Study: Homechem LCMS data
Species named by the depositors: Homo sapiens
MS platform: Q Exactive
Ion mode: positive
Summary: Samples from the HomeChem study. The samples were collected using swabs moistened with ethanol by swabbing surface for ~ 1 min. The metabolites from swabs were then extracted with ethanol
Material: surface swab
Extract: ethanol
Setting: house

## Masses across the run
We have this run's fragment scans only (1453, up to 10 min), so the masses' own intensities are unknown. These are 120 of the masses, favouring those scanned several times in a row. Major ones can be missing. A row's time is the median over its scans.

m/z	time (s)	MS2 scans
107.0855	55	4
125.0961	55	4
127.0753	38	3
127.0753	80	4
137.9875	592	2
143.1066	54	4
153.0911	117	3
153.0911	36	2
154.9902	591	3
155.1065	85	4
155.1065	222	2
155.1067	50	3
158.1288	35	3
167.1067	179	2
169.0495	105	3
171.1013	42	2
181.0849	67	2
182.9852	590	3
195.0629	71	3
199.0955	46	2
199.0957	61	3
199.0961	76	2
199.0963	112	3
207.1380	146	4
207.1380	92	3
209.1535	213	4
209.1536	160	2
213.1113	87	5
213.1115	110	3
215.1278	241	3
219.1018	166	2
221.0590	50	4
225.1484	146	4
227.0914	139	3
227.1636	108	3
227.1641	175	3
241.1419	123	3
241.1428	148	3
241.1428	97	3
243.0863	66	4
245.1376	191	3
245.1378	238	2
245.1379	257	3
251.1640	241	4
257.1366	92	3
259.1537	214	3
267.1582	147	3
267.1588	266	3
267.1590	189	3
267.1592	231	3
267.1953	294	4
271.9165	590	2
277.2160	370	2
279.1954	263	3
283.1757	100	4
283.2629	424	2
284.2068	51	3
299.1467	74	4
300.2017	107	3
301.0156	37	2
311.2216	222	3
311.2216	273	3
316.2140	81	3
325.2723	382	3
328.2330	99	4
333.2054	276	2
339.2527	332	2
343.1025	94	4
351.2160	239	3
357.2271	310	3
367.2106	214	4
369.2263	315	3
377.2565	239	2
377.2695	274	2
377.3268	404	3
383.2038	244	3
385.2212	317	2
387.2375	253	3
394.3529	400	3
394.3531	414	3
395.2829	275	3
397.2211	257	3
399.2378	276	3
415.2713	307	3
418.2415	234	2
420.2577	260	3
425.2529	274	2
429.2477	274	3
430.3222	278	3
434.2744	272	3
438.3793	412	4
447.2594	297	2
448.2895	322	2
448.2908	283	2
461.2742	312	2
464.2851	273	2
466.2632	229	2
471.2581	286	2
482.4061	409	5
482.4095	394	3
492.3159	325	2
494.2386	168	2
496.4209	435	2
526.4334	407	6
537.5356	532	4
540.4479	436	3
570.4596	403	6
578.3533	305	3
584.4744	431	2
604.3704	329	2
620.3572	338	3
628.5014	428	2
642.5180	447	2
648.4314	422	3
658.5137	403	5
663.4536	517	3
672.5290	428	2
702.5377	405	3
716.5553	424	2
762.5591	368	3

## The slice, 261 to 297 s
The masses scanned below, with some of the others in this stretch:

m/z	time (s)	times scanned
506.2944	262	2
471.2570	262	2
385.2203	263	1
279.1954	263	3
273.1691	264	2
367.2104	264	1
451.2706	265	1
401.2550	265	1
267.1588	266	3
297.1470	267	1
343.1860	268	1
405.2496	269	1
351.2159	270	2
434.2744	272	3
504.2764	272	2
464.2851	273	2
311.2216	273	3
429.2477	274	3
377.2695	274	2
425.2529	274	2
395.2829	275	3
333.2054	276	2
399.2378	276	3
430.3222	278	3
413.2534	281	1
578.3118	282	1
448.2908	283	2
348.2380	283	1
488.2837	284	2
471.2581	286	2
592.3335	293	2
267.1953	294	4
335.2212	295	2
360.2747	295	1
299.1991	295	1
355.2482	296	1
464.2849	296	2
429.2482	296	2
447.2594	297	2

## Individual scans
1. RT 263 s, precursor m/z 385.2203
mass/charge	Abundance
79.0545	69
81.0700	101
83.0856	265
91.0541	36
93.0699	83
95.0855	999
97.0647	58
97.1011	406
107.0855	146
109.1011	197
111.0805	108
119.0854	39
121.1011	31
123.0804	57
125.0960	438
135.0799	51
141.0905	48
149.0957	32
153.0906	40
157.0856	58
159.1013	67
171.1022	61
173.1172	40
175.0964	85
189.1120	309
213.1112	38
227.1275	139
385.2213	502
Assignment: Tentative composition C20H33O7+. This ion alone may not settle the call.
Peaks:
m/z 79.0545 C6H7+
m/z 81.0700 C6H9+
m/z 83.0856 C6H11+
m/z 93.0699 C7H9+
m/z 95.0855 C7H11+
m/z 97.0647 C6H9O+
m/z 97.1011 C7H13+
m/z 107.0855 C8H11+
m/z 109.1011 C8H13+
m/z 111.0805 C7H11O+
m/z 123.0804 C8H11O+
m/z 141.0905 C8H13O2+
m/z 157.0856 C8H13O3+
m/z 159.1013 C8H15O3+
m/z 171.1022 C9H15O3+
m/z 173.1172 C9H17O3+
m/z 175.0964 C8H15O4+
m/z 189.1120 C9H17O4+
m/z 227.1275 C12H19O4+
m/z 385.2213 C20H33O7+ precursor

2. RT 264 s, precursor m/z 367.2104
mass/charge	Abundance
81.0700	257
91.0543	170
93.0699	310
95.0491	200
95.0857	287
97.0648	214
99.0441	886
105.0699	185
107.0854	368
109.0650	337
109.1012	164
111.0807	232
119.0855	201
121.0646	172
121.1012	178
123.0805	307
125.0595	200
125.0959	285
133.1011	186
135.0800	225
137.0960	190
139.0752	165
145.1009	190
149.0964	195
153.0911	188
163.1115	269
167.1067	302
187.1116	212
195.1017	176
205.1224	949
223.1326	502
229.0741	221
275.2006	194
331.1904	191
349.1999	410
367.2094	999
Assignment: Likely formula C20H30O6 ([M+H]+, ion C20H31O6+).
Peaks:
m/z 81.0700 C6H9+
m/z 91.0543 C7H7+
m/z 93.0699 C7H9+
m/z 95.0491 C6H7O+
m/z 95.0857 C7H11+
m/z 97.0648 C6H9O+
m/z 99.0441 C5H7O2+
m/z 105.0699 C8H9+
m/z 107.0854 C8H11+
m/z 109.0650 C7H9O+
m/z 109.1012 C8H13+
m/z 111.0807 C7H11O+
m/z 119.0855 C9H11+
m/z 121.0646 C8H9O+
m/z 121.1012 C9H13+
m/z 123.0805 C8H11O+
m/z 125.0595 C7H9O2+
m/z 133.1011 C10H13+
m/z 137.0960 C9H13O+
m/z 139.0752 C8H11O2+
m/z 145.1009 C11H13+
m/z 149.0964 C10H13O+
m/z 153.0911 C9H13O2+
m/z 163.1115 C11H15O+
m/z 167.1067 C10H15O2+
m/z 187.1116 C13H15O+
m/z 195.1017 C11H15O3+
m/z 205.1224 C13H17O2+
m/z 223.1326 C13H19O3+
m/z 275.2006 C18H27O2+
m/z 331.1904 C20H27O4+
m/z 349.1999 C20H29O5+
m/z 367.2094 C20H31O6+ precursor

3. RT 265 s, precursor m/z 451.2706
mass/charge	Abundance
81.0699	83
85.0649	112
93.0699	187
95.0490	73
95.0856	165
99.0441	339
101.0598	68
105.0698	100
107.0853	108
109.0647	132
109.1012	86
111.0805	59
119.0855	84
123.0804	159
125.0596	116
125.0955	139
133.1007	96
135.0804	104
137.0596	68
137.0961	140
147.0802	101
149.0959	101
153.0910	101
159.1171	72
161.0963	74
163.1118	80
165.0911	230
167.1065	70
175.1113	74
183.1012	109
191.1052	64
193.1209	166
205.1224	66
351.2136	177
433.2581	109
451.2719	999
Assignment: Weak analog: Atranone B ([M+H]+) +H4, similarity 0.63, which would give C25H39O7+. Tentative formulas, best first: C26H35N4O3+, score 0.58; C25H39O7+, score 0.42. The first would be C26H34N4O3 as [M+H]+. Under C26H35N4O3+: fragment formulas: 433.2581 C26H33N4O2+, 205.1224 C13H17O2+, 183.1012 C10H15O3+, 175.1113 C12H15O+, 167.1065 C10H15O2+, 165.0911 C10H13O2+, 163.1118 C11H15O+, 161.0963 C11H13O+, 159.1171 C12H15+, 153.0910 C9H13O2+, 149.0959 C10H13O+, 147.0802 C10H11O+, 137.0961 C9H13O+, 137.0596 C8H9O2+, 133.1007 C10H13+, 125.0596 C7H9O2+, 123.0804 C8H11O+, 119.0855 C9H11+, 111.0805 C7H11O+, 109.1012 C8H13+, 109.0647 C7H9O+, 107.0853 C8H11+, 105.0698 C8H9+, 101.0598 C5H9O2+, 99.0441 C5H7O2+, 95.0856 C7H11+, 95.0490 C6H7O+, 93.0699 C7H9+, 85.0649 C5H9O+, 81.0699 C6H9+.

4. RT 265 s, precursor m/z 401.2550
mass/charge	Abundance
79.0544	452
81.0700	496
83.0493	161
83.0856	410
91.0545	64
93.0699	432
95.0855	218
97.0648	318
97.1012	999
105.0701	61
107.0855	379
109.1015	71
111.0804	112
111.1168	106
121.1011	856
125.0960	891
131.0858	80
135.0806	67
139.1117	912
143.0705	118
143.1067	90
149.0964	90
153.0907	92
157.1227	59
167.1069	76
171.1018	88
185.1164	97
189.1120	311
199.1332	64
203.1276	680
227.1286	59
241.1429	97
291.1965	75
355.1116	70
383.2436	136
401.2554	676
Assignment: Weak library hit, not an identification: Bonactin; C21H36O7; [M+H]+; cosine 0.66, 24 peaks. Tentative formulas, best first: C21H37O7+, score 0.71; C22H33N4O3+, score 0.23. The first would be C21H36O7 as [M+H]+. Under C21H37O7+: fragment formulas: 383.2436 C21H35O6+, 291.1965 C18H27O3+, 241.1429 C13H21O4+, 227.1286 C12H19O4+, 203.1276 C10H19O4+, 199.1332 C11H19O3+, 189.1120 C9H17O4+, 185.1164 C10H17O3+, 171.1018 C9H15O3+, 167.1069 C10H15O2+, 157.1227 C9H17O2+, 153.0907 C9H13O2+, 149.0964 C10H13O+, 143.1067 C8H15O2+, 143.0705 C7H11O3+, 139.1117 C9H15O+, 131.0858 C10H11+, 121.1011 C9H13+, 111.1168 C8H15+, 111.0804 C7H11O+, 109.1015 C8H13+, 107.0855 C8H11+, 105.0701 C8H9+, 97.1012 C7H13+, 97.0648 C6H9O+, 95.0855 C7H11+, 93.0699 C7H9+, 91.0545 C7H7+, 83.0856 C6H11+, 83.0493 C5H7O+, 81.0700 C6H9+, 79.0544 C6H7+. Mass differences fit H2O to 383.2436.

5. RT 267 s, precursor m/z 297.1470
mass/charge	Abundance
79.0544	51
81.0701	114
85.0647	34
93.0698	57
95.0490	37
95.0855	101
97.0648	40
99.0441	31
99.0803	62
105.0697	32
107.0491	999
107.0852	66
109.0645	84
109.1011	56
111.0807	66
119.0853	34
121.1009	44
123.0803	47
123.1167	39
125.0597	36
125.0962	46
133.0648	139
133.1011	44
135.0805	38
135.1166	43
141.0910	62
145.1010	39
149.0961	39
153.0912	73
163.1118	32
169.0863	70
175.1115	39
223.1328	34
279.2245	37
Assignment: Tentative composition C19H21O3+.
Peaks:
m/z 79.0544 C6H7+
m/z 81.0701 C6H9+
m/z 93.0698 C7H9+
m/z 95.0855 C7H11+
m/z 99.0803 C6H11O+
m/z 107.0491 C7H7O+
m/z 107.0852 C8H11+
m/z 109.0645 C7H9O+
m/z 109.1011 C8H13+
m/z 111.0807 C7H11O+
m/z 121.1009 C9H13+
m/z 123.0803 C8H11O+
m/z 133.0648 C9H9O+
m/z 133.1011 C10H13+
m/z 135.1166 C10H15+
m/z 141.0910 C8H13O2+
m/z 153.0912 C9H13O2+
m/z 169.0863 C9H13O3+

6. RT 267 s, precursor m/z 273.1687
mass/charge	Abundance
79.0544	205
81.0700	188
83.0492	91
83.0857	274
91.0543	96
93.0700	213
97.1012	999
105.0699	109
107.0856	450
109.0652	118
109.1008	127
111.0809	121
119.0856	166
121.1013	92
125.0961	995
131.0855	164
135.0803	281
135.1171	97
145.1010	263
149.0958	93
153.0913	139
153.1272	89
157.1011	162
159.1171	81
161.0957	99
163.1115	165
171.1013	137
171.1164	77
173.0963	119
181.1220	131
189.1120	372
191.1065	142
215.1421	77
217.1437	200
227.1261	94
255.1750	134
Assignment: Tentative composition C14H25O5+.
Peaks:
m/z 79.0544 C6H7+
m/z 81.0700 C6H9+
m/z 83.0492 C5H7O+
m/z 83.0857 C6H11+
m/z 91.0543 C7H7+
m/z 93.0700 C7H9+
m/z 97.1012 C7H13+
m/z 105.0699 C8H9+
m/z 107.0856 C8H11+
m/z 109.0652 C7H9O+
m/z 109.1008 C8H13+
m/z 111.0809 C7H11O+
m/z 119.0856 C9H11+
m/z 121.1013 C9H13+
m/z 131.0855 C10H11+
m/z 135.1171 C10H15+
m/z 145.1010 C11H13+
m/z 149.0958 C10H13O+
m/z 153.0913 C9H13O2+
m/z 153.1272 C10H17O+
m/z 157.1011 C12H13+
m/z 159.1171 C12H15+
m/z 161.0957 C11H13O+
m/z 163.1115 C11H15O+
m/z 171.1013 C9H15O3+
m/z 171.1164 C13H15+
m/z 173.0963 C12H13O+
m/z 181.1220 C11H17O2+
m/z 189.1120 C9H17O4+
m/z 191.1065 C12H15O2+
m/z 217.1437 C11H21O4+

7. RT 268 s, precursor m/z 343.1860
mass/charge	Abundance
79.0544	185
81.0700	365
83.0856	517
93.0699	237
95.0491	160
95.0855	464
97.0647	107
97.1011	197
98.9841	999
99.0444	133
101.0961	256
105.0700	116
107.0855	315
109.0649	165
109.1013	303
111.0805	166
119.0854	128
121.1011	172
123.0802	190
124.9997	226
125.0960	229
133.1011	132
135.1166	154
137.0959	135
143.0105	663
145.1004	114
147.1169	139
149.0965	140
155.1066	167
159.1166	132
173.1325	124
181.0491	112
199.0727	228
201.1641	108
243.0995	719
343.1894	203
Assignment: Fragments with one fitting formula: 173.1325 C13H17+, 159.1166 C12H15+, 155.1066 C9H15O2+, 149.0965 C10H13O+, 147.1169 C11H15+, 137.0959 C9H13O+, 135.1166 C10H15+, 133.1011 C10H13+, 123.0802 C8H11O+, 121.1011 C9H13+, 119.0854 C9H11+, 111.0805 C7H11O+, 109.1013 C8H13+, 109.0649 C7H9O+, 107.0855 C8H11+, 105.0700 C8H9+, 101.0961 C6H13O+, 99.0444 C5H7O2+, 97.1011 C7H13+, 97.0647 C6H9O+, 95.0855 C7H11+, 95.0491 C6H7O+, 93.0699 C7H9+, 83.0856 C6H11+, 81.0700 C6H9+, 79.0544 C6H7+.

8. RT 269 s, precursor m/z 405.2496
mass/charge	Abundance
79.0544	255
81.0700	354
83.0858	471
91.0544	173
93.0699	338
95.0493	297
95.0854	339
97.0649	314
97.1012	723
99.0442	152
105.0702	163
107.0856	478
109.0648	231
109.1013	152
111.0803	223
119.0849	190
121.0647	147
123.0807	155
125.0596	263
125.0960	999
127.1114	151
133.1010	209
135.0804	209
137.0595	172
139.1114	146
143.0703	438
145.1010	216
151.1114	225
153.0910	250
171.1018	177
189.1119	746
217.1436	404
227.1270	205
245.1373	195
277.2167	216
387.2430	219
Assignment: Tentative composition C20H37O8+. This scan alone may not settle the call.
Peaks:
m/z 79.0544 C6H7+
m/z 81.0700 C6H9+
m/z 83.0858 C6H11+
m/z 91.0544 C7H7+
m/z 93.0699 C7H9+
m/z 95.0493 C6H7O+
m/z 95.0854 C7H11+
m/z 97.0649 C6H9O+
m/z 97.1012 C7H13+
m/z 99.0442 C5H7O2+
m/z 105.0702 C8H9+
m/z 107.0856 C8H11+
m/z 109.0648 C7H9O+
m/z 109.1013 C8H13+
m/z 111.0803 C7H11O+
m/z 119.0849 C9H11+
m/z 121.0647 C8H9O+
m/z 123.0807 C8H11O+
m/z 125.0596 C7H9O2+
m/z 127.1114 C8H15O+
m/z 133.1010 C10H13+
m/z 137.0595 C8H9O2+
m/z 139.1114 C9H15O+
m/z 143.0703 C7H11O3+
m/z 145.1010 C11H13+
m/z 151.1114 C10H15O+
m/z 153.0910 C9H13O2+
m/z 171.1018 C9H15O3+
m/z 189.1119 C9H17O4+
m/z 217.1436 C11H21O4+
m/z 227.1270 C12H19O4+
m/z 245.1373 C12H21O5+
m/z 277.2167 C18H29O2+

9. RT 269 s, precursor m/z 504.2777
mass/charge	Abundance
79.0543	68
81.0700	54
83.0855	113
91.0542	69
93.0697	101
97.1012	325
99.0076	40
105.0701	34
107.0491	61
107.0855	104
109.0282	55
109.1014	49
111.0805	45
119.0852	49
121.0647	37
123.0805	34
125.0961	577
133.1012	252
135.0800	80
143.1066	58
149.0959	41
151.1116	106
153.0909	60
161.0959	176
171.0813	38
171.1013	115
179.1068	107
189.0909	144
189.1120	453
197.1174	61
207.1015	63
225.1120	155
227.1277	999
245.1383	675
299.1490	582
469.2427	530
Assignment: Fragments with one fitting formula: 171.1013 C9H15O3+, 151.1116 C10H15O+, 143.1066 C8H15O2+, 133.1012 C10H13+, 109.0282 C6H5O2+, 107.0855 C8H11+, 107.0491 C7H7O+, 97.1012 C7H13+, 93.0697 C7H9+, 91.0542 C7H7+, 83.0855 C6H11+, 81.0700 C6H9+, 79.0543 C6H7+.

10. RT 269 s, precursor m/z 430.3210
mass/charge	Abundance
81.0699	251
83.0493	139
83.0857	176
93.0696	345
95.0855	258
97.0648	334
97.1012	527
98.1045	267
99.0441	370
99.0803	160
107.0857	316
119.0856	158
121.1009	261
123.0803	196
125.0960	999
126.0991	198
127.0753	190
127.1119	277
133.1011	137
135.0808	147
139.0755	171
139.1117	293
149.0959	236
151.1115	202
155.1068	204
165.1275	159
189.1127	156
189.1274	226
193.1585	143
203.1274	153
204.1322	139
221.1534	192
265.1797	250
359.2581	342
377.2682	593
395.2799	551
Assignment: Fragments with one fitting formula: 165.1275 C11H17O+, 155.1068 C9H15O2+, 151.1115 C10H15O+, 149.0959 C10H13O+, 139.1117 C9H15O+, 139.0755 C8H11O2+, 133.1011 C10H13+, 127.1119 C8H15O+, 127.0753 C7H11O2+, 123.0803 C8H11O+, 121.1009 C9H13+, 119.0856 C9H11+, 107.0857 C8H11+, 99.0803 C6H11O+, 99.0441 C5H7O2+, 97.1012 C7H13+, 97.0648 C6H9O+, 95.0855 C7H11+, 93.0696 C7H9+, 83.0857 C6H11+, 83.0493 C5H7O+, 81.0699 C6H9+.

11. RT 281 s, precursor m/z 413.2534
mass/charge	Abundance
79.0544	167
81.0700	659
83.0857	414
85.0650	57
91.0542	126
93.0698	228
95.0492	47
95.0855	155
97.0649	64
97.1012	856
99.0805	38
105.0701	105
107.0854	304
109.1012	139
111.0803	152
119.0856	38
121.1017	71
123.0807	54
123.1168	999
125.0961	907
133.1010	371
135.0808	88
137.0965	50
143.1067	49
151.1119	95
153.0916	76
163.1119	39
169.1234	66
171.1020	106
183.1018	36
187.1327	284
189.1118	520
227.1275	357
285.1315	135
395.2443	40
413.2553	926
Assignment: Tentative composition C22H37O7+.
Peaks:
m/z 79.0544 C6H7+
m/z 81.0700 C6H9+
m/z 83.0857 C6H11+
m/z 85.0650 C5H9O+
m/z 91.0542 C7H7+
m/z 93.0698 C7H9+
m/z 95.0492 C6H7O+
m/z 95.0855 C7H11+
m/z 97.0649 C6H9O+
m/z 97.1012 C7H13+
m/z 105.0701 C8H9+
m/z 107.0854 C8H11+
m/z 109.1012 C8H13+
m/z 111.0803 C7H11O+
m/z 121.1017 C9H13+
m/z 123.0807 C8H11O+
m/z 123.1168 C9H15+
m/z 133.1010 C10H13+
m/z 137.0965 C9H13O+
m/z 143.1067 C8H15O2+
m/z 151.1119 C10H15O+
m/z 153.0916 C9H13O2+
m/z 171.1020 C9H15O3+
m/z 187.1327 C10H19O3+
m/z 189.1118 C9H17O4+
m/z 227.1275 C12H19O4+
m/z 413.2553 C22H37O7+ precursor

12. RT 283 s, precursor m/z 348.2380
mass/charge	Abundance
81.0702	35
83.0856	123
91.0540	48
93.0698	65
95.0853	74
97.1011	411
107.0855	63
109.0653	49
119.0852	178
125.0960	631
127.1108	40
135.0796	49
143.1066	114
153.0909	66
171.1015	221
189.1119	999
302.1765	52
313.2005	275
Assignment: Composition C17H34NO6+; not identified further.
Peaks:
m/z 83.0856 C6H11+
m/z 91.0540 C7H7+
m/z 93.0698 C7H9+
m/z 95.0853 C7H11+
m/z 97.1011 C7H13+
m/z 107.0855 C8H11+
m/z 109.0653 C7H9O+
m/z 119.0852 C9H11+
m/z 143.1066 C8H15O2+
m/z 153.0909 C9H13O2+
m/z 171.1015 C9H15O3+
m/z 189.1119 C9H17O4+
m/z 313.2005 C17H29O5+

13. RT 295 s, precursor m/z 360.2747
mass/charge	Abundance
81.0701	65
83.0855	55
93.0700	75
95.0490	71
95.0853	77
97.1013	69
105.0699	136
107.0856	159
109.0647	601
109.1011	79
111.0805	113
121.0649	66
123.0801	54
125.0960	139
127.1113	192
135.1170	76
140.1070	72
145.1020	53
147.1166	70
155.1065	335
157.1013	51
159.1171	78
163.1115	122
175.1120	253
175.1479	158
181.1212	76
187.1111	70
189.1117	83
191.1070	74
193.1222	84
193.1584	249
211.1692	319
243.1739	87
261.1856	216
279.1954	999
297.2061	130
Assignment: Level 4: C19H38NO5+.
Peaks:
m/z 81.0701 C6H9+
m/z 83.0855 C6H11+
m/z 93.0700 C7H9+
m/z 95.0490 C6H7O+
m/z 95.0853 C7H11+
m/z 97.1013 C7H13+
m/z 105.0699 C8H9+
m/z 107.0856 C8H11+
m/z 109.0647 C7H9O+
m/z 109.1011 C8H13+
m/z 111.0805 C7H11O+
m/z 121.0649 C8H9O+
m/z 123.0801 C8H11O+
m/z 127.1113 C8H15O+
m/z 135.1170 C10H15+
m/z 140.1070 C8H14NO+
m/z 145.1020 C11H13+
m/z 147.1166 C11H15+
m/z 155.1065 C9H15O2+
m/z 157.1013 C12H13+
m/z 159.1171 C12H15+
m/z 163.1115 C11H15O+
m/z 175.1120 C12H15O+
m/z 175.1479 C13H19+
m/z 187.1111 C13H15O+
m/z 189.1117 C9H17O4+
m/z 191.1070 C12H15O2+
m/z 193.1222 C12H17O2+
m/z 193.1584 C13H21O+
m/z 211.1692 C13H23O2+
m/z 243.1739 C17H23O+
m/z 261.1856 C17H25O2+
m/z 279.1954 C17H27O3+
m/z 297.2061 C17H29O4+

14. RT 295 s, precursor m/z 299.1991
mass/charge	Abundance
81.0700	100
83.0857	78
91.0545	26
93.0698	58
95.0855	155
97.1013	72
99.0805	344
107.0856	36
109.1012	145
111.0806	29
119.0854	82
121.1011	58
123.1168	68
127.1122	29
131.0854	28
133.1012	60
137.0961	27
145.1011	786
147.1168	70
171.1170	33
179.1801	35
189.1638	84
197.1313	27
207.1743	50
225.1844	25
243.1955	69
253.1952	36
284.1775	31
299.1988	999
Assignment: Composition C20H27O2+; not identified further.
Peaks:
m/z 81.0700 C6H9+
m/z 83.0857 C6H11+
m/z 93.0698 C7H9+
m/z 95.0855 C7H11+
m/z 97.1013 C7H13+
m/z 99.0805 C6H11O+
m/z 107.0856 C8H11+
m/z 109.1012 C8H13+
m/z 119.0854 C9H11+
m/z 121.1011 C9H13+
m/z 123.1168 C9H15+
m/z 133.1012 C10H13+
m/z 145.1011 C11H13+
m/z 147.1168 C11H15+
m/z 171.1170 C13H15+
m/z 179.1801 C13H23+
m/z 189.1638 C14H21+
m/z 207.1743 C14H23O+
m/z 253.1952 C19H25+
m/z 299.1988 C20H27O2+ precursor

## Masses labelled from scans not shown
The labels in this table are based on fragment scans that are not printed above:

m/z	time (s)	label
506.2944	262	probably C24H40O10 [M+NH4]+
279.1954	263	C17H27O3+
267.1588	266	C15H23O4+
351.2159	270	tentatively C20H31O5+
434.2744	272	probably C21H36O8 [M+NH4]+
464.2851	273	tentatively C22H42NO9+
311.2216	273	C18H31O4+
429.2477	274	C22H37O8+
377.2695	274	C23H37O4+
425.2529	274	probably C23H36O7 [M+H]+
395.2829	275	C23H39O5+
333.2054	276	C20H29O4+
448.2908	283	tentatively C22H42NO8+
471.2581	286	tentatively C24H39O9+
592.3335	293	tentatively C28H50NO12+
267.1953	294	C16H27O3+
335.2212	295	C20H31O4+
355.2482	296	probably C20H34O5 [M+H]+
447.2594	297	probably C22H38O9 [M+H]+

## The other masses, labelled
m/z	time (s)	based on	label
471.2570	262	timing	probably [M+H-H2O]+ of the molecule that gives 506.2944 (C24H40O10)
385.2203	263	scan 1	tentatively C20H33O7+
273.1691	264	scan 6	tentatively C14H25O5+
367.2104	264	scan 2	probably C20H30O6 [M+H]+
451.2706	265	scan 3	unknown
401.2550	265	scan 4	unknown
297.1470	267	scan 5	tentatively C19H21O3+
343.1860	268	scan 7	unknown
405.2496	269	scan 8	tentatively C20H37O8+
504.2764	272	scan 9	unknown
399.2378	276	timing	probably [M+H-H2O]+ of the molecule that gives 434.2744 (C21H36O8)
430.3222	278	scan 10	unknown
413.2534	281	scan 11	tentatively C22H37O7+
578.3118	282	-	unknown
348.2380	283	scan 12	C17H34NO6+
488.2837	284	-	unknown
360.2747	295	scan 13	C19H38NO5+
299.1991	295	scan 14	C20H27O2+
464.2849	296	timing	probably [M+NH4]+ of the molecule that gives 447.2594 (C22H38O9)
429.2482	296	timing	probably [M+H-H2O]+ of the molecule that gives 447.2594 (C22H38O9)

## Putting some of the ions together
- At 262 s, 2 masses probably come from one molecule, C24H40O10: 506.2944 [M+NH4]+ and 471.2570 [M+H-H2O]+.
- At 272 s, 2 masses probably come from one molecule, C21H36O8: 434.2744 [M+NH4]+ and 399.2378 [M+H-H2O]+.
- At 297 s, 3 masses probably come from one molecule, C22H38O9: 447.2594 [M+H]+, 464.2849 [M+NH4]+ and 429.2482 [M+H-H2O]+.